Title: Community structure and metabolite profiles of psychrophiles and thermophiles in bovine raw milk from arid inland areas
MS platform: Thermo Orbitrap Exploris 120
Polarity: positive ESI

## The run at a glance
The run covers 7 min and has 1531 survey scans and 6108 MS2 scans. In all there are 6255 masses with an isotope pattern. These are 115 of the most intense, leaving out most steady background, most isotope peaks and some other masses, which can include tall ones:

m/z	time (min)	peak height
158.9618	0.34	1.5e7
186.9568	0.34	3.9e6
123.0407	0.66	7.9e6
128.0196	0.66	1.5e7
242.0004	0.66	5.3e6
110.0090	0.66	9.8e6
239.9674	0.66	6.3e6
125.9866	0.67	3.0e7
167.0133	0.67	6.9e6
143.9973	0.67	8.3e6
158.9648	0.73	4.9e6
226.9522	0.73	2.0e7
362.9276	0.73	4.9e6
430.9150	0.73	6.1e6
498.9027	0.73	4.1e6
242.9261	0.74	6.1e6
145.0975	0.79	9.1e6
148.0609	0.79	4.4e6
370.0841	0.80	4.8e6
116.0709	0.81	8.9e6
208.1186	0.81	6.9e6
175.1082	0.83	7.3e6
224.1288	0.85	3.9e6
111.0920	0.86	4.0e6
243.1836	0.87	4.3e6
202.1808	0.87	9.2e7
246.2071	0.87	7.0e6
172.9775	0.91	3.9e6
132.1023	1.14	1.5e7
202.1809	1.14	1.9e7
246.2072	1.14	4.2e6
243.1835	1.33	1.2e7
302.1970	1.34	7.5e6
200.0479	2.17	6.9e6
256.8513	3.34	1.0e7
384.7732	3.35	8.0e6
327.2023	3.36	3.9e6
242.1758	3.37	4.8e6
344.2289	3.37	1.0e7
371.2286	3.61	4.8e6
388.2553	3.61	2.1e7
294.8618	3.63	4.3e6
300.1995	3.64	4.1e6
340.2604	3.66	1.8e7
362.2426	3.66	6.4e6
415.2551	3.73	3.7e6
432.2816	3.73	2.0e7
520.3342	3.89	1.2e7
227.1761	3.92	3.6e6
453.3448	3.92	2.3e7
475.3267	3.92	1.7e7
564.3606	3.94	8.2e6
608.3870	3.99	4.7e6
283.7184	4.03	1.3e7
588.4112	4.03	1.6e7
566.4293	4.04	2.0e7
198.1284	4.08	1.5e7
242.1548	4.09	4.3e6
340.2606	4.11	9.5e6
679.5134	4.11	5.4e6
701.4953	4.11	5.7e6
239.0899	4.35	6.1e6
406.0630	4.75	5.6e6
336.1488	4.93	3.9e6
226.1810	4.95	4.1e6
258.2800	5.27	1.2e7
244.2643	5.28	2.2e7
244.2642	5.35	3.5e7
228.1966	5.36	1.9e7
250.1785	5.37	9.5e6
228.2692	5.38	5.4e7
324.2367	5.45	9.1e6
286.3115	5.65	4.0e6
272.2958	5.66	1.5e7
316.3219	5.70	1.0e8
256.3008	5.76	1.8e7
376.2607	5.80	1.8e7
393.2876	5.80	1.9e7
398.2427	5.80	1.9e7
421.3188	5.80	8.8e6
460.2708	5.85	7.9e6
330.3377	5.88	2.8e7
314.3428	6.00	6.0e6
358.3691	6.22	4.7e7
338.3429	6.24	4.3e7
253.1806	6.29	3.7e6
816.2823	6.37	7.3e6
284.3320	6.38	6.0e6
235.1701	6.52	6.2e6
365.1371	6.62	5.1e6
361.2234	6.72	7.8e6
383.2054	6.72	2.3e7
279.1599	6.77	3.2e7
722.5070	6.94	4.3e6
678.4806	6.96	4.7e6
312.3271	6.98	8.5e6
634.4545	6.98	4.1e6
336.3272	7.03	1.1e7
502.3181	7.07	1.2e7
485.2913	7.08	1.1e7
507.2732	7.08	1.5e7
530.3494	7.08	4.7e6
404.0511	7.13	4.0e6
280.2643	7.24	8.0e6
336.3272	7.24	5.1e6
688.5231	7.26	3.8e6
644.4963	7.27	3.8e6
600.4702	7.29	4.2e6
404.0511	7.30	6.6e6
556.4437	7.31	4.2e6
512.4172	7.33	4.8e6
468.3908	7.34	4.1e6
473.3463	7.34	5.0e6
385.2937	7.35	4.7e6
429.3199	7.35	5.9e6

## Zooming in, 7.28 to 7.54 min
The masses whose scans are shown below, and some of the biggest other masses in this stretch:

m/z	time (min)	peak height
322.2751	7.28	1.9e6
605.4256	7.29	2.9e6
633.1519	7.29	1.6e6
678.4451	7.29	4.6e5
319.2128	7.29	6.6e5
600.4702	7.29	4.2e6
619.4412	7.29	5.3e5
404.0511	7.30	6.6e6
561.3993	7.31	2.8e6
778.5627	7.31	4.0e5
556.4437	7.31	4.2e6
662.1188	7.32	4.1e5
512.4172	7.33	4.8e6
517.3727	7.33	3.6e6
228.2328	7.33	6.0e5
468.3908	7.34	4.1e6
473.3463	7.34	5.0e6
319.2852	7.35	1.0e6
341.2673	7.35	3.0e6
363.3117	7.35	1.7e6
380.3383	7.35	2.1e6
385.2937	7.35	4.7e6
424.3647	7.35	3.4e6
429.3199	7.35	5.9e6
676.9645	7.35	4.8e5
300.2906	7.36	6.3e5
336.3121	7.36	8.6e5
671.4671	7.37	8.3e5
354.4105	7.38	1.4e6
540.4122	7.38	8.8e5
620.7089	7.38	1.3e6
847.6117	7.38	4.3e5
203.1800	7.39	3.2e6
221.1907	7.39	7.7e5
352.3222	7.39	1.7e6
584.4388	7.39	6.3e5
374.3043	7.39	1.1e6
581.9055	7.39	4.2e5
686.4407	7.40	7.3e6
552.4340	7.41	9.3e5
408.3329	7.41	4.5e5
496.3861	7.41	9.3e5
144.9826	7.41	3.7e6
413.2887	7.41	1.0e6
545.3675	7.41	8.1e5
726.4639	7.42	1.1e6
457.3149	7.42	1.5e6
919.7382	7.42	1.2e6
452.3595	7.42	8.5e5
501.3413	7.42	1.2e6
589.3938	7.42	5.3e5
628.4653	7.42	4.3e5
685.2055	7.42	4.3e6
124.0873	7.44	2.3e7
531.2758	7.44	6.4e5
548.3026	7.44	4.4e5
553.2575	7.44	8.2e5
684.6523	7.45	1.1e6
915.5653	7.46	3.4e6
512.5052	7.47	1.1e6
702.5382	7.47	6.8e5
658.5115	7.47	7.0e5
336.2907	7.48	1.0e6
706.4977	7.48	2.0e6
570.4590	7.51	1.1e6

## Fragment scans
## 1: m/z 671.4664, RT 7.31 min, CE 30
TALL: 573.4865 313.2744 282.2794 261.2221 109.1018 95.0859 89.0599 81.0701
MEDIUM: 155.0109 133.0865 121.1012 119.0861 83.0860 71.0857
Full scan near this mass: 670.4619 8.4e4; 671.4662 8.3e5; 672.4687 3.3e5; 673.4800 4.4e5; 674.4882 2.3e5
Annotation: Ion C37H68O8P+, likely [M+H]+ of C37H67O8P; structure open. Confidence 0.98.
Assigned peaks: 71.0857 C5H11+ | 81.0701 C6H9+ | 83.0860 C6H11+ | 95.0859 C7H11+ | 109.1018 C8H13+ | 119.0861 C9H11+ | 121.1012 C9H13+ | 155.0109 C3H8O5P+ | 261.2221 C18H29O+ | 313.2744 C19H37O3+

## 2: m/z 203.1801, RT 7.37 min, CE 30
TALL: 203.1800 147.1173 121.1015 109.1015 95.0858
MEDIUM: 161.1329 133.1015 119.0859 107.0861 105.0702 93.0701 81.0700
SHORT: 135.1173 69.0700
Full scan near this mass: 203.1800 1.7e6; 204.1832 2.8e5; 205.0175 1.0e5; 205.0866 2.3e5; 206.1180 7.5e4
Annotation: The ion is C15H23+. Confidence 1.00.
Assigned peaks: 69.0700 C5H9+ | 81.0700 C6H9+ | 93.0701 C7H9+ | 95.0858 C7H11+ | 105.0702 C8H9+ | 107.0861 C8H11+ | 109.1015 C8H13+ | 119.0859 C9H11+ | 121.1015 C9H13+ | 133.1015 C10H13+ | 135.1173 C10H15+ | 147.1173 C11H15+ | 161.1329 C12H17+ | 203.1800 precursor

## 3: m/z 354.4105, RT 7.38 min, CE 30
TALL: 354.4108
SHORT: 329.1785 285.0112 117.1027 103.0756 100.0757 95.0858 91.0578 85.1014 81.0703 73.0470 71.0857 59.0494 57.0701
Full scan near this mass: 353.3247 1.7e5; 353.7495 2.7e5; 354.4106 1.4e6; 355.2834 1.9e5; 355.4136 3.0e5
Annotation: Reads as siloxane background ion. Confidence 0.95.

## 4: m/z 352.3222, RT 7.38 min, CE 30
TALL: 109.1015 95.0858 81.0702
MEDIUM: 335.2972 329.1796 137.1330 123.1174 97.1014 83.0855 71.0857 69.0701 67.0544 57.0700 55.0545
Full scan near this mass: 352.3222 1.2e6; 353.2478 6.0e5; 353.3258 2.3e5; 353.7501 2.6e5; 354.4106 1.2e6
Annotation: Ion C22H42NO2+, likely [M+NH4]+ of C22H38O2; structure open. Confidence 0.90.
Assigned peaks: 55.0545 C4H7+ | 57.0700 C4H9+ | 67.0544 C5H7+ | 69.0701 C5H9+ | 71.0857 C5H11+ | 81.0702 C6H9+ | 83.0855 C6H11+ | 95.0858 C7H11+ | 97.1014 C7H13+ | 109.1015 C8H13+ | 123.1174 C9H15+ | 137.1330 C10H17+

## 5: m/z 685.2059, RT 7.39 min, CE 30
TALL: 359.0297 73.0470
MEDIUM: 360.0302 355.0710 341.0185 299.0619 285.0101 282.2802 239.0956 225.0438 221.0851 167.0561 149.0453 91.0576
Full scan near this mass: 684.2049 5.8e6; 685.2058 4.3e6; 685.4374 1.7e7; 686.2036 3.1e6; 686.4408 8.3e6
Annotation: Reads as siloxane background ion. Confidence 0.95. The spectrum may be mixed.

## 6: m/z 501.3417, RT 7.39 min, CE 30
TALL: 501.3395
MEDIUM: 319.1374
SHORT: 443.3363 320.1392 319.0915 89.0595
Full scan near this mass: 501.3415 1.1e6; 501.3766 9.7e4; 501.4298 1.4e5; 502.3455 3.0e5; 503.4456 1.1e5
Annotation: Ion formula probably C25H50NaO8+. Confidence 0.57.
Candidates for C25H50O8 [M+Na]+, with the chance of each: CCCCCCCCCCCCCOCCOCCOCCOCCOCCOCC(=O)O 48% | something else 52%
Assigned peaks: 89.0595 C4H9O2+ | 319.1374 C12H24NaO8+ | 443.3363 C23H48NaO6+ | 501.3395 precursor

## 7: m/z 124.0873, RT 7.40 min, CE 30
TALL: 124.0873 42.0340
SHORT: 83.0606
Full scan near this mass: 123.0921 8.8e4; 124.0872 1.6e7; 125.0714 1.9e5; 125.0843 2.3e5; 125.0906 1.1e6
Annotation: Ion C6H10N3+, likely [M+H]+ of C6H9N3; structure open. Confidence 0.92.
Candidates for C6H9N3 [M+H]+, with the chance of each: 2,4,6-trimethyl-1,3,5-triazine, Cc1nc(C)nc(C)n1 43% | 3,3'-Iminobispropanenitrile, N#CCCNCCC#N 10% | 2,5-dimethylpyrimidin-4-amine, Cc1ncc(C)c(N)n1 3% | something else 44%
Assigned peaks: 42.0340 C2H4N+ | 83.0606 C4H7N2+ | 124.0873 precursor

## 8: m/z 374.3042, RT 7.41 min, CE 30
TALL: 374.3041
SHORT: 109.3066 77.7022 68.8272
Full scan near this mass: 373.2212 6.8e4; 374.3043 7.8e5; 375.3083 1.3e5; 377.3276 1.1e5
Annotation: The ion is C22H41NNaO2+. This ion alone may not settle the call.

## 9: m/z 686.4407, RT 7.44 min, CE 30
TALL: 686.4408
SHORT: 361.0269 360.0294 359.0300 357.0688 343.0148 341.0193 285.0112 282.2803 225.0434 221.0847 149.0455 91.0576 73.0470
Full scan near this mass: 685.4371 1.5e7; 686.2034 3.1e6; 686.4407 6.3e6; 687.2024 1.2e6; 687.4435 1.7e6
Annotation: Reads as siloxane background ion. Confidence 0.95.

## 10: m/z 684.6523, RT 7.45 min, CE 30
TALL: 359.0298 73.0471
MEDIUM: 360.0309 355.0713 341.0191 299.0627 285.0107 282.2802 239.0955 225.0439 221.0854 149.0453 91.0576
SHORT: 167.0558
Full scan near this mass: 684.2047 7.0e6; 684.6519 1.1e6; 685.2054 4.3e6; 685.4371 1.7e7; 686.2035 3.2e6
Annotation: Ion formula probably C42H86NO5+. Some main peaks are unassigned, so the spectrum may be mixed. The spectrum may be mixed.

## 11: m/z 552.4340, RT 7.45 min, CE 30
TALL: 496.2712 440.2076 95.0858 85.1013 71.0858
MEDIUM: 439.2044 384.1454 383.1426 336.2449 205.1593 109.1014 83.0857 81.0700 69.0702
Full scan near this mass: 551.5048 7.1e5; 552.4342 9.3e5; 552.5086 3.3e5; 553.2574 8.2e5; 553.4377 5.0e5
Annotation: Fragments with one fitting formula: 109.1014 C8H13+, 95.0858 C7H11+, 85.1013 C6H13+, 83.0857 C6H11+, 81.0700 C6H9+, 71.0858 C5H11+, 69.0702 C5H9+.

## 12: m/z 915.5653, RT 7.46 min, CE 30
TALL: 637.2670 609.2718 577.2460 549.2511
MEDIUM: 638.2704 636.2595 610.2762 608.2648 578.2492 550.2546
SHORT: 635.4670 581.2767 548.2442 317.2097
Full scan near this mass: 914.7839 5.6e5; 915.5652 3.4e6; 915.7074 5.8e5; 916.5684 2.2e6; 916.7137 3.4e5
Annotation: Ion formula probably C56H75N4O7+. Confidence 0.52.
Assigned peaks: 548.2442 C35H34NO5+ | 549.2511 C33H33N4O4+ | 577.2460 C34H33N4O5+ | 581.2767 C34H37N4O5+ | 609.2718 C35H37N4O6+ | 635.4670 C39H61N3O4+• | 636.2595 C36H36N4O7+• | 637.2670 C36H37N4O7+

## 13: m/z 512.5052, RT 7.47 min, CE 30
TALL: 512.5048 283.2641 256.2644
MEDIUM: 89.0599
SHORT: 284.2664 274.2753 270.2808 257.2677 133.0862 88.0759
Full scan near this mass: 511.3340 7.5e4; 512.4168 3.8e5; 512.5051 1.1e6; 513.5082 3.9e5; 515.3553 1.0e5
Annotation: The ion is C32H66NO3+. Confidence 0.99.
Assigned peaks: 88.0759 C4H10NO+ | 256.2644 C16H34NO+ | 270.2808 C17H36NO+ | 274.2753 C16H36NO2+ | 283.2641 C18H35O2+ | 512.5048 precursor

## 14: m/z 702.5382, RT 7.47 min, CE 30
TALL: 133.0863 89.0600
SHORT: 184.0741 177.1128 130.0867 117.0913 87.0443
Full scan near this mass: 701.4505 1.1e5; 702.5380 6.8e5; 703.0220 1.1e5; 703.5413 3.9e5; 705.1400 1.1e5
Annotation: Ion formula probably C35H76NO12+. Confidence 0.58.
Candidates for C35H72O12 [M+NH4]+, with the chance of each: CCCCCCCCCCCCCOCCOCCOCCOCCOCCOCCOCCOCCOCCOCCOCCO 41% | something else 59%
Assigned peaks: 87.0443 C4H7O2+ | 89.0600 C4H9O2+ | 117.0913 C6H13O2+ | 133.0863 C6H13O3+ | 177.1128 C8H17O4+

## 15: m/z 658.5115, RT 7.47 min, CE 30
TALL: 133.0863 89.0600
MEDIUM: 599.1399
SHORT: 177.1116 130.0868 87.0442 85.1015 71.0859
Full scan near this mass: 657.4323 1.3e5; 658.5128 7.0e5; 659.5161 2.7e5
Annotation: Ion C33H72NO11+, likely [M+NH4]+ of C33H68O11; structure open. Confidence 0.76.
Candidates for C33H68O11 [M+NH4]+, with the chance of each: C13-Alcohol-10-ethoxylate, CCCCCCCCCCCCCOCCOCCOCCOCCOCCOCCOCCOCCOCCOCCO 23% | CCCCCCCCCCCC(C)OCCOCCOCCOCCOCCOCCOCCOCCOCCOCCO 20% | CC(C)CCCCCCCCCCOCCOCCOCCOCCOCCOCCOCCOCCOCCOCCO 5% | something else 52%
Assigned peaks: 71.0859 C5H11+ | 85.1015 C6H13+ | 87.0442 C4H7O2+ | 89.0600 C4H9O2+ | 133.0863 C6H13O3+

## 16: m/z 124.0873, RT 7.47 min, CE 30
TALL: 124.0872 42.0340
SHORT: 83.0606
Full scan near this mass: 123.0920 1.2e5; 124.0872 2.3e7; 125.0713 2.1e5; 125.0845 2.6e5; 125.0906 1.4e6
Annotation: Ion C6H10N3+, likely [M+H]+ of C6H9N3; structure open. Confidence 0.92.
Candidates for C6H9N3 [M+H]+, with the chance of each: 2,4,6-trimethyl-1,3,5-triazine, Cc1nc(C)nc(C)n1 43% | 3,3'-Iminobispropanenitrile, N#CCCNCCC#N 10% | 2,5-dimethylpyrimidin-4-amine, Cc1ncc(C)c(N)n1 3% | something else 44%
Assigned peaks: 42.0340 C2H4N+ | 83.0606 C4H7N2+ | 124.0872 precursor

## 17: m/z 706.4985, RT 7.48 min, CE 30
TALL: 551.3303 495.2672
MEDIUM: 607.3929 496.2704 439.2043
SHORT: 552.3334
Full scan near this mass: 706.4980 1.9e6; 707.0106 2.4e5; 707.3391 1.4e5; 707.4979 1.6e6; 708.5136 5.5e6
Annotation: Formula candidates: C44H69NO4P+ 0.18.

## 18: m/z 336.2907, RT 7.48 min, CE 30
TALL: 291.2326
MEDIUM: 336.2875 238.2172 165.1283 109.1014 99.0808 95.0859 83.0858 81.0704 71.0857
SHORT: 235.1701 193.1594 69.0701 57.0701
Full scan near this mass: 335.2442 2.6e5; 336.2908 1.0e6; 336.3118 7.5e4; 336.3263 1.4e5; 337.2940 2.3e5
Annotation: Ion C21H38NO2+, likely [M+H]+ of C21H37NO2; structure open. Confidence 0.71.
Assigned peaks: 57.0701 C4H9+ | 69.0701 C5H9+ | 71.0857 C5H11+ | 81.0704 C6H9+ | 83.0858 C6H11+ | 95.0859 C7H11+ | 99.0808 C6H11O+ | 109.1014 C8H13+ | 165.1283 C11H17O+ | 193.1594 C13H21O+ | 235.1701 C15H23O2+ | 238.2172 C15H28NO+ | 291.2326 C19H31O2+ | 336.2875 precursor

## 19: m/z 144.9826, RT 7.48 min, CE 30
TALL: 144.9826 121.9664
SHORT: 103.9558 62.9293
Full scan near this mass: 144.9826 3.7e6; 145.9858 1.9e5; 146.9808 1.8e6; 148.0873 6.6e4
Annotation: Reads as inorganic or metal-containing ion. Confidence 0.80.

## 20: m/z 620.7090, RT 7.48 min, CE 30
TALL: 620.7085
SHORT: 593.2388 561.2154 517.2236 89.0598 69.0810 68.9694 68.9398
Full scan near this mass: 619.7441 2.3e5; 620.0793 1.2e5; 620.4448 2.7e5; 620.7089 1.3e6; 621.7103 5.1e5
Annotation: Reads as inorganic or metal-containing ion. This scan alone may not settle the call. Confidence 0.78.

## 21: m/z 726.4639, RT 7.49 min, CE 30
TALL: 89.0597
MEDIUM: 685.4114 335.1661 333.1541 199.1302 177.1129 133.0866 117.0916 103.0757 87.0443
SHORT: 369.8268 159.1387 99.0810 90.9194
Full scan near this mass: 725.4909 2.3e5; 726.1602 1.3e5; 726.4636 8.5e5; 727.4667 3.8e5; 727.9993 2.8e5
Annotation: Fragments with one fitting formula: 159.1387 C9H19O2+, 133.0866 C6H13O3+, 117.0916 C6H13O2+, 103.0757 C5H11O2+, 99.0810 C6H11O+, 89.0597 C4H9O2+, 87.0443 C4H7O2+.

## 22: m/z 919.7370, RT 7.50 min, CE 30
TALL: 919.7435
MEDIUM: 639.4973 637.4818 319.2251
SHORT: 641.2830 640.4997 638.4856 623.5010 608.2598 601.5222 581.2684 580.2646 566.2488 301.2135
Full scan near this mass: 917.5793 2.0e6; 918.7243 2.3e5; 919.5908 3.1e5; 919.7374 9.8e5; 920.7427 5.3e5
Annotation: Ion formula probably C57H100NaO7+.

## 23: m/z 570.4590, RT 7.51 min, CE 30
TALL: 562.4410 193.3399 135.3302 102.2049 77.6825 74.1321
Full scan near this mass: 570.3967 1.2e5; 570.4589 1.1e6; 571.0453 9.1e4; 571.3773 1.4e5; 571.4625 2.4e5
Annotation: The ion is C29H64NO9+. This scan alone may not settle the call. Some main peaks are unassigned, so the spectrum may be mixed.

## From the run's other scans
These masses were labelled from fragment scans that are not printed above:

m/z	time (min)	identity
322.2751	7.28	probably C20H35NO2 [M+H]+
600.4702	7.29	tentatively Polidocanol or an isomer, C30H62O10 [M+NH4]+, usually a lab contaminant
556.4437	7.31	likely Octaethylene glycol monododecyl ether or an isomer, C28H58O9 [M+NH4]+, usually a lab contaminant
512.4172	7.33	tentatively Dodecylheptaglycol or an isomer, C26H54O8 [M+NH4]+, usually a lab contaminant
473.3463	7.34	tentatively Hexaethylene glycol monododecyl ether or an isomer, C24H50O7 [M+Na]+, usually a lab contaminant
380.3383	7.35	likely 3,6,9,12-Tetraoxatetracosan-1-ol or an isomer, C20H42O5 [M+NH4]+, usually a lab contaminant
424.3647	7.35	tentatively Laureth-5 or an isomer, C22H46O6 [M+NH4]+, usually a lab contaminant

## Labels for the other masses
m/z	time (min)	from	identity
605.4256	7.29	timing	probably [M+Na]+ of the molecule that gives 600.4702 (tentatively Polidocanol or an isomer), usually a lab contaminant
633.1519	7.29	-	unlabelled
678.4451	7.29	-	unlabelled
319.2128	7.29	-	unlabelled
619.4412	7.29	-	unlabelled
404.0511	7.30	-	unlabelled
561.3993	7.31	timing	probably [M+Na]+ of the molecule that gives 556.4437 (likely Octaethylene glycol monododecyl ether or an isomer), usually a lab contaminant
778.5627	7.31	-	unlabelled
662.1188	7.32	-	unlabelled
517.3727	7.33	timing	probably [M+Na]+ of the molecule that gives 512.4172 (tentatively Dodecylheptaglycol or an isomer), usually a lab contaminant
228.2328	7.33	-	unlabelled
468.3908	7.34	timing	probably [M+NH4]+ of the molecule that gives 473.3463 (tentatively Hexaethylene glycol monododecyl ether or an isomer), usually a lab contaminant
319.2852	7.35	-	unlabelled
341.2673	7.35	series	likely an ethoxylated polymer, one of a series 44.026 Da apart in neutral mass
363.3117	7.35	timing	probably [M+H]+ of the molecule that gives 380.3383 (likely 3,6,9,12-Tetraoxatetracosan-1-ol or an isomer), usually a lab contaminant
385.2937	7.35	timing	probably [M+Na]+ of the molecule that gives 380.3383 (likely 3,6,9,12-Tetraoxatetracosan-1-ol or an isomer), usually a lab contaminant
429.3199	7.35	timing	probably [M+Na]+ of the molecule that gives 424.3647 (tentatively Laureth-5 or an isomer), usually a lab contaminant
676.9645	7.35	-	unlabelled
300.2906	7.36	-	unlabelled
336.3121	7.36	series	likely an ethoxylated polymer, one of a series 44.026 Da apart in neutral mass
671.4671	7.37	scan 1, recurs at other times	probably C37H67O8P [M+H]+ (perhaps background, or a peak's tail)
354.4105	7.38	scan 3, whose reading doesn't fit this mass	unlabelled
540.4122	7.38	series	likely an ethoxylated polymer, one of a series 44.026 Da apart in neutral mass
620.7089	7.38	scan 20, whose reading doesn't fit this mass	unlabelled
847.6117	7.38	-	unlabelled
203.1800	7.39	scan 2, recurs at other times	C15H23+ (perhaps background, or a peak's tail)
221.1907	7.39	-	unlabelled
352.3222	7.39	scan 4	probably C22H38O2 [M+NH4]+
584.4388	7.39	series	likely an ethoxylated polymer, one of a series 44.026 Da apart in neutral mass
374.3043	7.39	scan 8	probably C22H41NNaO2+
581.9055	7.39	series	likely an ethoxylated polymer, one of a series 44.026 Da apart in neutral mass
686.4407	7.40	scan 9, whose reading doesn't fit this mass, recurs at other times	unlabelled (perhaps background, or a peak's tail)
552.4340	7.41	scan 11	unlabelled
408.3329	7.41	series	likely an ethoxylated polymer, one of a series 44.026 Da apart in neutral mass
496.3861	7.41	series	likely an ethoxylated polymer, one of a series 44.026 Da apart in neutral mass
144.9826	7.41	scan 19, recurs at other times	probably an inorganic or metal-containing ion (perhaps background, or a peak's tail)
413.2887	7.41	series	likely an ethoxylated polymer, one of a series 44.026 Da apart in neutral mass
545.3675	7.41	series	likely an ethoxylated polymer, one of a series 44.026 Da apart in neutral mass
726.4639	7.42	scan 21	unlabelled
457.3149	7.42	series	likely an ethoxylated polymer, one of a series 44.026 Da apart in neutral mass
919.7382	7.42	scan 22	tentatively C57H100NaO7+
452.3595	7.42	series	likely an ethoxylated polymer, one of a series 44.026 Da apart in neutral mass
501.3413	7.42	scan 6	tentatively C25H50NaO8+, in a PEG-type series, so probably a contaminant
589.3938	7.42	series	likely an ethoxylated polymer, one of a series 44.026 Da apart in neutral mass
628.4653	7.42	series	likely an ethoxylated polymer, one of a series 44.026 Da apart in neutral mass
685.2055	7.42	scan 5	probably a siloxane background ion
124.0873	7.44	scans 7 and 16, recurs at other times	probably C6H9N3 [M+H]+ (perhaps background, or a peak's tail)
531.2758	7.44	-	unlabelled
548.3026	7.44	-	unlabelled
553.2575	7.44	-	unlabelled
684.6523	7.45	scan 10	tentatively C42H86NO5+ (the spectrum may be mixed)
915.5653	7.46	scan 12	tentatively C56H75N4O7+
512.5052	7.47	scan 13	C32H66NO3+
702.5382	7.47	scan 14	tentatively C35H76NO12+
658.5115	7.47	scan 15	probably C33H68O11 [M+NH4]+
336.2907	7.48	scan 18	probably C21H37NO2 [M+H]+
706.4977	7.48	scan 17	unlabelled
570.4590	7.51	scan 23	probably C29H64NO9+ (the spectrum may be mixed)

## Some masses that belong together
- At 7.29 min, 2 masses probably come from one molecule, tentatively Polidocanol or an isomer (C30H62O10), usually a lab contaminant: 600.4702 [M+NH4]+ and 605.4256 [M+Na]+.
- At 7.31 min, 2 masses probably come from one molecule, likely Octaethylene glycol monododecyl ether or an isomer (C28H58O9), usually a lab contaminant: 556.4437 [M+NH4]+ and 561.3993 [M+Na]+.
- At 7.33 min, 2 masses probably come from one molecule, tentatively Dodecylheptaglycol or an isomer (C26H54O8), usually a lab contaminant: 512.4172 [M+NH4]+ and 517.3727 [M+Na]+.
- At 7.34 min, 2 masses probably come from one molecule, tentatively Hexaethylene glycol monododecyl ether or an isomer (C24H50O7), usually a lab contaminant: 473.3463 [M+Na]+ and 468.3908 [M+NH4]+.
- At 7.35 min, 3 masses probably come from one molecule, likely 3,6,9,12-Tetraoxatetracosan-1-ol or an isomer (C20H42O5), usually a lab contaminant: 380.3383 [M+NH4]+, 363.3117 [M+H]+ and 385.2937 [M+Na]+.
- At 7.35 min, 2 masses probably come from one molecule, tentatively Laureth-5 or an isomer (C22H46O6), usually a lab contaminant: 424.3647 [M+NH4]+ and 429.3199 [M+Na]+.